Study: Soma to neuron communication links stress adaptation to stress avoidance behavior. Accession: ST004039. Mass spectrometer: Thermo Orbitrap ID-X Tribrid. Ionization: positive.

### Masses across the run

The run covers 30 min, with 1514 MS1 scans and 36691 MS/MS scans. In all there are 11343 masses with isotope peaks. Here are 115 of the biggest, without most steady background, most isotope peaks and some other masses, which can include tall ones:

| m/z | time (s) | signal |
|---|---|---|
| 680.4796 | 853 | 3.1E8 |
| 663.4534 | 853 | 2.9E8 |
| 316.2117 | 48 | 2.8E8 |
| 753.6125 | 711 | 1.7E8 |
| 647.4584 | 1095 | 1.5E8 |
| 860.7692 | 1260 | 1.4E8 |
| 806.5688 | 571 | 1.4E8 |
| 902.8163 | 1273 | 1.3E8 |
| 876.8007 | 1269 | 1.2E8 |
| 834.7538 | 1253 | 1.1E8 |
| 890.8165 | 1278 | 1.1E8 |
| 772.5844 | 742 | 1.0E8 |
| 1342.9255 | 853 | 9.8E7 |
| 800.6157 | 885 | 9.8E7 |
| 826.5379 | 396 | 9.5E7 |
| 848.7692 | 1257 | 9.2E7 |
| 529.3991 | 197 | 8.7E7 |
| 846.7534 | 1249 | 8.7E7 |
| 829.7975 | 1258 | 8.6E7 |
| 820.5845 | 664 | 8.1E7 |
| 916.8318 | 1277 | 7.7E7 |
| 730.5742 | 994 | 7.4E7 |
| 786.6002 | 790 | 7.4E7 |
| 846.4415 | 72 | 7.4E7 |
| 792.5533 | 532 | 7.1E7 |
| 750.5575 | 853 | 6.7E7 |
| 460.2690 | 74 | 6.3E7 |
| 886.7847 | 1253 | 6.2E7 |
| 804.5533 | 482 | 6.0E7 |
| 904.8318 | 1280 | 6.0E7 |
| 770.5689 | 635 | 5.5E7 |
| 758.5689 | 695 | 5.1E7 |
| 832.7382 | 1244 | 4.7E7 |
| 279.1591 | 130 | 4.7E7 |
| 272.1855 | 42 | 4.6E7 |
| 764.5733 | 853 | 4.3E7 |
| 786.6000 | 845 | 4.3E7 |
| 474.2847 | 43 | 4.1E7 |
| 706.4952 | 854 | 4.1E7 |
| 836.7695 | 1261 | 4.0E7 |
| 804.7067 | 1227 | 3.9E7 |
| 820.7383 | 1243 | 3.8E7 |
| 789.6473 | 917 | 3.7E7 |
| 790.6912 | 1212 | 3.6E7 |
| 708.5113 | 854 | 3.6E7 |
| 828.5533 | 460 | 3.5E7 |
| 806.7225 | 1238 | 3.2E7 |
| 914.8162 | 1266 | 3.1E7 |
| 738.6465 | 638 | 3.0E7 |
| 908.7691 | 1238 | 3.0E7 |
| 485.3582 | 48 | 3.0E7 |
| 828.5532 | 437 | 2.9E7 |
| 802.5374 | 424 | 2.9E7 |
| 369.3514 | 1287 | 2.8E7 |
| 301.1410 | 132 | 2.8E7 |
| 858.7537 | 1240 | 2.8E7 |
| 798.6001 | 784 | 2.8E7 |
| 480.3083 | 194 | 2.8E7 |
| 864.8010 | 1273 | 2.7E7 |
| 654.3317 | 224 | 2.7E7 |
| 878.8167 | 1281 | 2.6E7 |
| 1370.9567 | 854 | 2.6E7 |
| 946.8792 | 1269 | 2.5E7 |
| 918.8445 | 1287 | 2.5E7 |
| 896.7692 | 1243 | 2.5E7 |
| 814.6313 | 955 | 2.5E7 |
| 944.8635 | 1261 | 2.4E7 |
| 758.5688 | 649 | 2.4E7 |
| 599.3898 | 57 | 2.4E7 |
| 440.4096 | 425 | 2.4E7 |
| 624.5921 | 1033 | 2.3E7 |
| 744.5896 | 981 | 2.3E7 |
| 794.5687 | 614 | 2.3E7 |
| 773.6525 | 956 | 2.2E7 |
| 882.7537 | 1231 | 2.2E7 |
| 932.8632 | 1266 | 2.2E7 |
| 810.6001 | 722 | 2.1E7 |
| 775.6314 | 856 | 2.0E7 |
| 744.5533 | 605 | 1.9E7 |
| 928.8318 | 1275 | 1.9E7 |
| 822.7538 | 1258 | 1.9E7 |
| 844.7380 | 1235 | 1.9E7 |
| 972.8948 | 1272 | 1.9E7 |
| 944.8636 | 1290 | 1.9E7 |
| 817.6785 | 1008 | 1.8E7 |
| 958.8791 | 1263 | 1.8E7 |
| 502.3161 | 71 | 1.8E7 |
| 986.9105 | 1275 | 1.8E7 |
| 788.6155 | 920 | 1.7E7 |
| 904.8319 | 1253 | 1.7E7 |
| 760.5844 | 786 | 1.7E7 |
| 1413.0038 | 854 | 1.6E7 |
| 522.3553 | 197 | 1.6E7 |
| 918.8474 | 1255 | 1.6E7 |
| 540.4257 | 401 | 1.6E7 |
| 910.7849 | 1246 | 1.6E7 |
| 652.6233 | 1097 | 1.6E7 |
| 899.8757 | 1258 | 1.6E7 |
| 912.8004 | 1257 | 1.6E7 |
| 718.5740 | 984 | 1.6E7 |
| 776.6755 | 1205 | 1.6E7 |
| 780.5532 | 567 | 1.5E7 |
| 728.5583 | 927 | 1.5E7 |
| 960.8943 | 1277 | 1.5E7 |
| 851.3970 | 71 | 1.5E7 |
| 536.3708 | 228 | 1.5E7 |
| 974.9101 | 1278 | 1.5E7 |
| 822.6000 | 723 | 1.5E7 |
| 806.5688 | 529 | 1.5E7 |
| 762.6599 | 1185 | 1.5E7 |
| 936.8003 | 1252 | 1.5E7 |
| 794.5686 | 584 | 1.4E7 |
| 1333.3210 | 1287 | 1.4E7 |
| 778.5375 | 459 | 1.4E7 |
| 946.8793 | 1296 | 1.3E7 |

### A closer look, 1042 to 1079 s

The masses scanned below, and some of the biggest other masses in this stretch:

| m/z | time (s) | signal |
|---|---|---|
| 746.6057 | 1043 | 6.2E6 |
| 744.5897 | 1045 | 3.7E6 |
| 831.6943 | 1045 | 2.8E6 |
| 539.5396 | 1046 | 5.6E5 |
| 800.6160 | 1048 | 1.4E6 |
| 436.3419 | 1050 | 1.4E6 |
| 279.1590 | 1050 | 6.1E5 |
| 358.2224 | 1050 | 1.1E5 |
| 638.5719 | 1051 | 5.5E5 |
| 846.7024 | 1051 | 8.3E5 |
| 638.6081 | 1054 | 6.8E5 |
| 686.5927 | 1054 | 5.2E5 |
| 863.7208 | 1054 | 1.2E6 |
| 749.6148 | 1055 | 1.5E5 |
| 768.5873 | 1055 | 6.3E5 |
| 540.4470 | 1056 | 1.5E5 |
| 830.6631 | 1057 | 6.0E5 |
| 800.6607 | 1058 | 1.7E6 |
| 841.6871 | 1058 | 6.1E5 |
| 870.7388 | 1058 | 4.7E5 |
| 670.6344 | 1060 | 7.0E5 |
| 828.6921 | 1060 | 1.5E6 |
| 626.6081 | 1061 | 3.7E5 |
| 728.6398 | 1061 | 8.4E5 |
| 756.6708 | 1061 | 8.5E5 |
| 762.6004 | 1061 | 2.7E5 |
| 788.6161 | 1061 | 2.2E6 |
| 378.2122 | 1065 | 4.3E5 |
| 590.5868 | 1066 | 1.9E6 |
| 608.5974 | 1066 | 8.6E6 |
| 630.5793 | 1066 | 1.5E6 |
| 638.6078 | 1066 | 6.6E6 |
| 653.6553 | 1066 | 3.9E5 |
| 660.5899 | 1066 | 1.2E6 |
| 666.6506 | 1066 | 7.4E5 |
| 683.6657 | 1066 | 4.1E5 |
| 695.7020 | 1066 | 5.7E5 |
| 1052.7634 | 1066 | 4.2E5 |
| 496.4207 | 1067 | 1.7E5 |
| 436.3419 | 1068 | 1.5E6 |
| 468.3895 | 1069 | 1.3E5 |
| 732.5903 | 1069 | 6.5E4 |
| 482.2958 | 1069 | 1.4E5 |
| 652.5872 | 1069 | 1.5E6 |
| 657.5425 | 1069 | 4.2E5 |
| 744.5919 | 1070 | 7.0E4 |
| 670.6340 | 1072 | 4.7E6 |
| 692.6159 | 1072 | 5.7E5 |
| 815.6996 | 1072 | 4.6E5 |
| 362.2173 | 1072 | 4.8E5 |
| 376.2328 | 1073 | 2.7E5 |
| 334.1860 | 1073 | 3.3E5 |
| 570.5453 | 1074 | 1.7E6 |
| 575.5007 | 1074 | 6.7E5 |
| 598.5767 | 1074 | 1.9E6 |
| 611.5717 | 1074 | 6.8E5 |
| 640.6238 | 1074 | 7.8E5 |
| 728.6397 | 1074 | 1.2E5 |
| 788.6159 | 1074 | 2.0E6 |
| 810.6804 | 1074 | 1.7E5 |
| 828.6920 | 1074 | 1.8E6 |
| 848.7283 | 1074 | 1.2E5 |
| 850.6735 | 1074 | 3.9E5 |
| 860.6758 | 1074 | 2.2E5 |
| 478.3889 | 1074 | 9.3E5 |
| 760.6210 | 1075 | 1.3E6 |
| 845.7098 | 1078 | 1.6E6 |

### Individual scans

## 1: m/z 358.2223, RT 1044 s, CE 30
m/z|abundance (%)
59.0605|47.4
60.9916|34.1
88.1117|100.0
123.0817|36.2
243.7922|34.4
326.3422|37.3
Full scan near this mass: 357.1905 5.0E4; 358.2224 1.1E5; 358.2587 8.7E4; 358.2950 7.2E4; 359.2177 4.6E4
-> Tentative composition C18H32NO6+. Another ion of the same compound would help confirm this. The spectrum may be mixed.

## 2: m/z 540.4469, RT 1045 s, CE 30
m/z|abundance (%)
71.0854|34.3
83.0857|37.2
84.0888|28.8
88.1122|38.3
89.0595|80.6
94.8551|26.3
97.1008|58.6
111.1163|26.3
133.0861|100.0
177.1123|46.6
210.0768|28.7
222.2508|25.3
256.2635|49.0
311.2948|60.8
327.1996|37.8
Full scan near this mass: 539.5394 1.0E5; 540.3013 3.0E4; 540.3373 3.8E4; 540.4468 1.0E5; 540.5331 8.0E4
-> Tentative composition C28H62NO8+. The spectrum may be mixed.

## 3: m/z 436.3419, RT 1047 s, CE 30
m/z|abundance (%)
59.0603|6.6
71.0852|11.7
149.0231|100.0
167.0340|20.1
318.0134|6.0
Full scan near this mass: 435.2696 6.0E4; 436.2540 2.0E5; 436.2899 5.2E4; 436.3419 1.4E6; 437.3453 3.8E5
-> Ion C26H46NO4+, likely [M+NH4]+ of C26H42O4; structure open. Likely class: Benzene and substituted derivatives.
Possible structures for C26H42O4 [M+NH4]+ (probability):
- Dinonyl phthalate, CCCCCCCCCOC(=O)c1ccccc1C(=O)OCCCCCCCCC (0.11)
- Octyl decyl phthalate, CCCCCCCCCCOC(=O)c1ccccc1C(=O)OCCCCCCCC (0.05)
- 1-O-heptyl 2-O-undecyl benzene-1,2-dicarboxylate, CCCCCCCCCCCOC(=O)c1ccccc1C(=O)OCCCCCCC (0.04)
- bis(2-ethylheptyl) benzene-1,2-dicarboxylate, CCCCCC(CC)COC(=O)c1ccccc1C(=O)OCC(CC)CCCCC (0.03)
- other (0.77)

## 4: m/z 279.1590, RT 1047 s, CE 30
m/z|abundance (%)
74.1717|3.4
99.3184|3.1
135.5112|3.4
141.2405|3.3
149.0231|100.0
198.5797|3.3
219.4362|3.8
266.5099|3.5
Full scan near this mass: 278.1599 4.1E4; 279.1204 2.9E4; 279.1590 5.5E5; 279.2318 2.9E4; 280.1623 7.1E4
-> Ion C16H23O4+, likely [M+H]+ of C16H22O4; structure open. A better scan would help confirm this.
Possible structures for C16H22O4 [M+H]+ (probability):
- Dibutyl phthalate, CCCCOC(=O)c1ccccc1C(=O)OCCCC (0.29)
- Diisobutyl phthalate, CC(C)COC(=O)c1ccccc1C(=O)OCC(C)C (0.16)
- Octyl hydrogen phthalate, CCCCCCCCOC(=O)c1ccccc1C(=O)O (0.03)
- other (0.52)

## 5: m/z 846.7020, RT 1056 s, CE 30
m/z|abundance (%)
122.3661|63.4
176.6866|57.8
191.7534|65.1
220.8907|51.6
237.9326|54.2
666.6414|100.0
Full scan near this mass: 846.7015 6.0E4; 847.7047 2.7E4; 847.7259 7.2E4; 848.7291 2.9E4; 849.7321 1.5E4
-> Tentative composition C48H96NO10+. Some main peaks are unassigned, so the spectrum may be mixed.

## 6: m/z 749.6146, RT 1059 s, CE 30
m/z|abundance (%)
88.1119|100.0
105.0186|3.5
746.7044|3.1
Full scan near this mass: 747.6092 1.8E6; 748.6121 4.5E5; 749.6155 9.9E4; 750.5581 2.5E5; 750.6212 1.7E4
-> Tentative composition C41H86N2O7P+. Another ion of the same compound would help confirm this.

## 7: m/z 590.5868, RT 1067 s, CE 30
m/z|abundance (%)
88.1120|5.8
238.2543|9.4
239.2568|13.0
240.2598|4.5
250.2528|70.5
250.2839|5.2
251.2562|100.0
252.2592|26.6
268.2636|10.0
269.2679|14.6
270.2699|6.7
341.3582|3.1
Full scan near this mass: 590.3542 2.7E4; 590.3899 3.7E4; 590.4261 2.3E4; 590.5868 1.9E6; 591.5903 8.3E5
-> Tentative composition C39H76NO2+. Some main peaks are unassigned, so the spectrum may be mixed.

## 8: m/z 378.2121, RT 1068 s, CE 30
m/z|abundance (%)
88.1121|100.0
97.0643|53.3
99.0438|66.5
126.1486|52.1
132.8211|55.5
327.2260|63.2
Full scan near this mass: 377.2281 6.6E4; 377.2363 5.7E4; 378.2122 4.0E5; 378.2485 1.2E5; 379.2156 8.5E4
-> The ion is C17H32NO8+. A better scan would help confirm this.

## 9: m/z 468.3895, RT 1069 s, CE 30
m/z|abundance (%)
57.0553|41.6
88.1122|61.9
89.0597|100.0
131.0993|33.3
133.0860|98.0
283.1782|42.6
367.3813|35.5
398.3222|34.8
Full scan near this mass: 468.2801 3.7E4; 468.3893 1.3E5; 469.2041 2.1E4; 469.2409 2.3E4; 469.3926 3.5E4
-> Tentative composition C24H54NO7+.

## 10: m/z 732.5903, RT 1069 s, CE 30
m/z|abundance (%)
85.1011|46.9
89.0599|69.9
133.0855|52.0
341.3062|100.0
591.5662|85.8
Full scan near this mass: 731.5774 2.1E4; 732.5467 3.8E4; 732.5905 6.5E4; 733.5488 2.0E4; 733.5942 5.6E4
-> Likely the lipid PE O-36:1 (C41H82NO7P, [M+H]+).

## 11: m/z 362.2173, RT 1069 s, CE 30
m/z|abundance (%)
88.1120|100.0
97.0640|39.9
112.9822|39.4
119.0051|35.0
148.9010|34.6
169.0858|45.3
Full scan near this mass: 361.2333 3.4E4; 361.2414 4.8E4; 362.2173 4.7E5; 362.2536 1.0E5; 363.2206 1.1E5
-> Tentative composition C17H32NO7+. A better scan would help confirm this.

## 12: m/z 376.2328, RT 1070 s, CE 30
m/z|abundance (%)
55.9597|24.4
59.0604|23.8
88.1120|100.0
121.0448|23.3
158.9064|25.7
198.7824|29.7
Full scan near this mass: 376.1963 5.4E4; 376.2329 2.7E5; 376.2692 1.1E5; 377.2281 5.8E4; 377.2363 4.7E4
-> Tentative composition C18H34NO7+. A better scan would help confirm this. Some main peaks are unassigned, so the spectrum may be mixed.

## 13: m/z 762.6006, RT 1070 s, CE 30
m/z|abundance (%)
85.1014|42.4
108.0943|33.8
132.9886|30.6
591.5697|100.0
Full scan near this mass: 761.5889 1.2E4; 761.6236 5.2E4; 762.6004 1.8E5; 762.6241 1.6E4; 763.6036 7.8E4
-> Fragments: 591.5697 C39H75O3+, 85.1014 C6H13+. Tentative composition C42H85NO8P+.

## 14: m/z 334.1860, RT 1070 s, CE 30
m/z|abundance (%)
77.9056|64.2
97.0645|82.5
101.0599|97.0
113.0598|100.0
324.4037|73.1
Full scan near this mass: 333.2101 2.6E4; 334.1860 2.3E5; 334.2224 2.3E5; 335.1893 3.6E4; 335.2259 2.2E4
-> The ion is C15H28NO7+. A better scan would help confirm this. The spectrum may be mixed.

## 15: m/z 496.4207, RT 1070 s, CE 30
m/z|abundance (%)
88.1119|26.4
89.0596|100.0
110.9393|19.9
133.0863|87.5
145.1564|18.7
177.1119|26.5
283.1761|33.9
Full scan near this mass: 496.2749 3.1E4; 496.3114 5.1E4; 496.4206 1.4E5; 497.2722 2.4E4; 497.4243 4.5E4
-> The ion is C26H58NO7+.

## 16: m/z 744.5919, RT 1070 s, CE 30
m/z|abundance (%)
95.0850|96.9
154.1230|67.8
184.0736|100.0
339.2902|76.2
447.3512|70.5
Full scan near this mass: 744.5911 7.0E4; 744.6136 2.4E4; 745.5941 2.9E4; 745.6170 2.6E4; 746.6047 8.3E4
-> [M+H]+ of PC O-34:2, C42H82NO7P (rule-based lipid annotation). Sum composition; the individual chains are not resolved.

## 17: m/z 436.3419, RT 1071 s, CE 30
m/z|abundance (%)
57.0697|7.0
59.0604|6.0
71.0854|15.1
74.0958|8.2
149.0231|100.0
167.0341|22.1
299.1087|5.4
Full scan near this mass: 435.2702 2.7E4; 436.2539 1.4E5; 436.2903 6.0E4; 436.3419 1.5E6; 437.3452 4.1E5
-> Ion C26H46NO4+, likely [M+NH4]+ of C26H42O4; structure open.

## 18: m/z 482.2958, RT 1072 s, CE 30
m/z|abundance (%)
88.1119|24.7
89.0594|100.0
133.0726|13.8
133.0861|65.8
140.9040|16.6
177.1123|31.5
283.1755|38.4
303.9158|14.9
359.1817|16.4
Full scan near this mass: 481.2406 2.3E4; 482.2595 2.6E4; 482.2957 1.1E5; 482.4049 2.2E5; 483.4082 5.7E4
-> The ion is C22H44NO10+.

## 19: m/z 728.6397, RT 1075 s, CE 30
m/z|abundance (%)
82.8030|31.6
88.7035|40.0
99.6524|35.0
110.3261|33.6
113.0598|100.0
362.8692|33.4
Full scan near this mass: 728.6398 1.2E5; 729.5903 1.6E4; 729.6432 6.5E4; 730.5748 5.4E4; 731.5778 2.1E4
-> Tentative composition C43H86NO7+. A better scan would help confirm this. Some main peaks are unassigned, so the spectrum may be mixed.

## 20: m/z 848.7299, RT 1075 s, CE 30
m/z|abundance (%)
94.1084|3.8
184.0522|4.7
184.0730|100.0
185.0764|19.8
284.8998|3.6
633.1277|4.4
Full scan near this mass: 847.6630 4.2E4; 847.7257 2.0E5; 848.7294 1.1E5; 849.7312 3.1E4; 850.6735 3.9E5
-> Tentative composition C48H100N2O7P+. The selected precursor is its M+1 isotope peak.

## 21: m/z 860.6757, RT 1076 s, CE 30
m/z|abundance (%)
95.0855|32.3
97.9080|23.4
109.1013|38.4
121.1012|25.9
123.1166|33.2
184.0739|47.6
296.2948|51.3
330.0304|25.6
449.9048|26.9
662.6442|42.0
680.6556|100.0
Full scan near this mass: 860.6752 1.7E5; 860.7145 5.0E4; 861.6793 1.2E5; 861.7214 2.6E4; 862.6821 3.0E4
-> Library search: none. No confident formula. Fragments with one fitting formula: 123.1166 C9H15+, 121.1012 C9H13+, 109.1013 C8H13+, 95.0855 C7H11+.

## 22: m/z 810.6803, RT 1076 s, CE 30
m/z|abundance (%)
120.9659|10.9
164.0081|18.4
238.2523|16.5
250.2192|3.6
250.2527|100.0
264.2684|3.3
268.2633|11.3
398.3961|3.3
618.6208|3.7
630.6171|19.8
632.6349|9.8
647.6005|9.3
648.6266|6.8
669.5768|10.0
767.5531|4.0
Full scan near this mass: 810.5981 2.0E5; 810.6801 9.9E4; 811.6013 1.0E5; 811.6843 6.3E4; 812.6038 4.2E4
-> Assigned product ions: 630.6171 C42H80NO2+, 250.2527 C17H32N+. Tentatively the lipid HexCer 42:2;O2 (C48H91NO8, [M+H]+). The spectrum may be mixed.

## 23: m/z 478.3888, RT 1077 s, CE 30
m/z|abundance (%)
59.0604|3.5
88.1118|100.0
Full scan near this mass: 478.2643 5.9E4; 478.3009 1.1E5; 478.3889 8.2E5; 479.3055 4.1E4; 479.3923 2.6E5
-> The ion is C29H52NO4+.

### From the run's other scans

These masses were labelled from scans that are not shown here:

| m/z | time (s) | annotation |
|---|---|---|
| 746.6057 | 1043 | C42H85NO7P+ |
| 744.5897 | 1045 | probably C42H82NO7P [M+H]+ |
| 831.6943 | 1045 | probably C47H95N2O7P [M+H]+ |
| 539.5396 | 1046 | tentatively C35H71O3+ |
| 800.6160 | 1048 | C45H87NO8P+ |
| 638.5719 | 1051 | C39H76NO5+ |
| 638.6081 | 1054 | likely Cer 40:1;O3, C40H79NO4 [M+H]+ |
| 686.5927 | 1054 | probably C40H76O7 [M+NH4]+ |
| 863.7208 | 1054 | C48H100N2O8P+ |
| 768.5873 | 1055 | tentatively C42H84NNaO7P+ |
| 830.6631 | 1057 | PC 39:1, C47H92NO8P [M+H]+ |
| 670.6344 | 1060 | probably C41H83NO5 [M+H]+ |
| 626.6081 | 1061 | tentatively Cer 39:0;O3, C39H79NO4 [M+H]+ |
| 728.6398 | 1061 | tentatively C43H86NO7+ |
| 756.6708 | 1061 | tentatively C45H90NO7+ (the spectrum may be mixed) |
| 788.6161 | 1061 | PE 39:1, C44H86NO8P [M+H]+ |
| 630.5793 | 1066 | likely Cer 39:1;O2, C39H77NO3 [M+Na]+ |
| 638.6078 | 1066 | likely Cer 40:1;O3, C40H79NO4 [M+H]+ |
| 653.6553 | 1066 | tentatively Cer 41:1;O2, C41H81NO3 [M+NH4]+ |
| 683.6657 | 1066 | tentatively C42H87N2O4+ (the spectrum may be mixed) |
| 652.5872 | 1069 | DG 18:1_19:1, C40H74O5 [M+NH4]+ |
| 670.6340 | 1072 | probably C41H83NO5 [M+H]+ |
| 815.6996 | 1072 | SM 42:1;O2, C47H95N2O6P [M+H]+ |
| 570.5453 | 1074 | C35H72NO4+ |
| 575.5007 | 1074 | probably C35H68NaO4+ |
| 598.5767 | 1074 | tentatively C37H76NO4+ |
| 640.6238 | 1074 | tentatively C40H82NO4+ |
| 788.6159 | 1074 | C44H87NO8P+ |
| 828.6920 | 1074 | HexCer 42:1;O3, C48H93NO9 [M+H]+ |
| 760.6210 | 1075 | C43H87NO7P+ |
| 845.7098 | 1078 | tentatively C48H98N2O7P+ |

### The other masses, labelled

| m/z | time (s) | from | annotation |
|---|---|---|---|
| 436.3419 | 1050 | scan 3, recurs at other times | probably C26H42O4 [M+NH4]+ (perhaps background, or a peak's tail) |
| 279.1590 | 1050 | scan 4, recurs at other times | probably C16H22O4 [M+H]+ (perhaps background, or a peak's tail) |
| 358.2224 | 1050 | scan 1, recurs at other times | tentatively C18H32NO6+ (the spectrum may be mixed) (perhaps background, or a peak's tail) |
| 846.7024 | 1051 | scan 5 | tentatively C48H96NO10+ (the spectrum may be mixed) |
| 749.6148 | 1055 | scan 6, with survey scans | probably an isotope peak of 746.6054, and not the ion that its scan alone suggests |
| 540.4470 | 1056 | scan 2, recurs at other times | tentatively C28H62NO8+ (the spectrum may be mixed) (perhaps background, or a peak's tail) |
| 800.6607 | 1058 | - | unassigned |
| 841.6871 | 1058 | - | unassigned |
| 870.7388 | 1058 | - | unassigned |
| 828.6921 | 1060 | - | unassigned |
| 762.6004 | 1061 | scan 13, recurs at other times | tentatively C42H85NO8P+ (perhaps background, or a peak's tail) |
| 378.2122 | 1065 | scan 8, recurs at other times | probably C17H32NO8+ (perhaps background, or a peak's tail) |
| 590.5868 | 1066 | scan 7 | tentatively C39H76NO2+ (the spectrum may be mixed) |
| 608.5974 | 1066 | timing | probably [M+H]+ of the molecule that gives 630.5793 (likely Cer 39:1;O2) |
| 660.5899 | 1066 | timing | probably [M+Na]+ of the molecule that gives 638.6078 (likely Cer 40:1;O3) |
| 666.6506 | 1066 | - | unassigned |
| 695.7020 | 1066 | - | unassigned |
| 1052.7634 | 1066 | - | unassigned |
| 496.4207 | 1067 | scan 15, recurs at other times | C26H58NO7+ (perhaps background, or a peak's tail) |
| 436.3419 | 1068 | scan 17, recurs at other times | probably C26H42O4 [M+NH4]+ (perhaps background, or a peak's tail) |
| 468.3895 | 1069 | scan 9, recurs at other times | tentatively C24H54NO7+ (perhaps background, or a peak's tail) |
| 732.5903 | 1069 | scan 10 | likely PE O-36:1, C41H82NO7P [M+H]+ |
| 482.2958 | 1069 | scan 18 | C22H44NO10+ |
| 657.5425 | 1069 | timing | probably [M+Na]+ of the molecule that gives 652.5872 (DG 18:1_19:1) |
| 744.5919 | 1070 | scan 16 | PC O-34:2, C42H82NO7P [M+H]+ |
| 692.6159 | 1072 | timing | probably [M+Na]+ of the molecule that gives 670.6340 (C41H83NO5) |
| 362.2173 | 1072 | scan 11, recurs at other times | tentatively C17H32NO7+ (perhaps background, or a peak's tail) |
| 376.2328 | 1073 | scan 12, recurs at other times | tentatively C18H34NO7+ (the spectrum may be mixed) (perhaps background, or a peak's tail) |
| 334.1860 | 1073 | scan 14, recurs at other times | probably C15H28NO7+ (the spectrum may be mixed) (perhaps background, or a peak's tail) |
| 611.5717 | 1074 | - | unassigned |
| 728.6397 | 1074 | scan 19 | tentatively C43H86NO7+ (the spectrum may be mixed) |
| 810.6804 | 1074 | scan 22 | tentatively HexCer 42:2;O2, C48H91NO8 [M+H]+ (the spectrum may be mixed) |
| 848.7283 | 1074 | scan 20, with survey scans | probably an isotope peak of 845.7098 |
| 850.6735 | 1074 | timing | probably [M+Na]+ of the molecule that gives 828.6920 (HexCer 42:1;O3) |
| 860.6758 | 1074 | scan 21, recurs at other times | unassigned (perhaps background, or a peak's tail) |
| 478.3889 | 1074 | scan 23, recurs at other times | C29H52NO4+ (perhaps background, or a peak's tail) |

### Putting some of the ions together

- At 1066 s, 2 masses probably come from one molecule, likely Cer 40:1;O3 (C40H79NO4): 638.6078 [M+H]+ and 660.5899 [M+Na]+.
- At 1066 s, 2 masses probably come from one molecule, likely Cer 39:1;O2 (C39H77NO3): 630.5793 [M+Na]+ and 608.5974 [M+H]+.
- At 1069 s, 2 masses probably come from one molecule, DG 18:1_19:1 (C40H74O5): 652.5872 [M+NH4]+ and 657.5425 [M+Na]+.
- At 1072 s, 2 masses probably come from one molecule, C41H83NO5: 670.6340 [M+H]+ and 692.6159 [M+Na]+.
- At 1074 s, 2 masses probably come from one molecule, HexCer 42:1;O3 (C48H93NO9): 828.6920 [M+H]+ and 850.6735 [M+Na]+.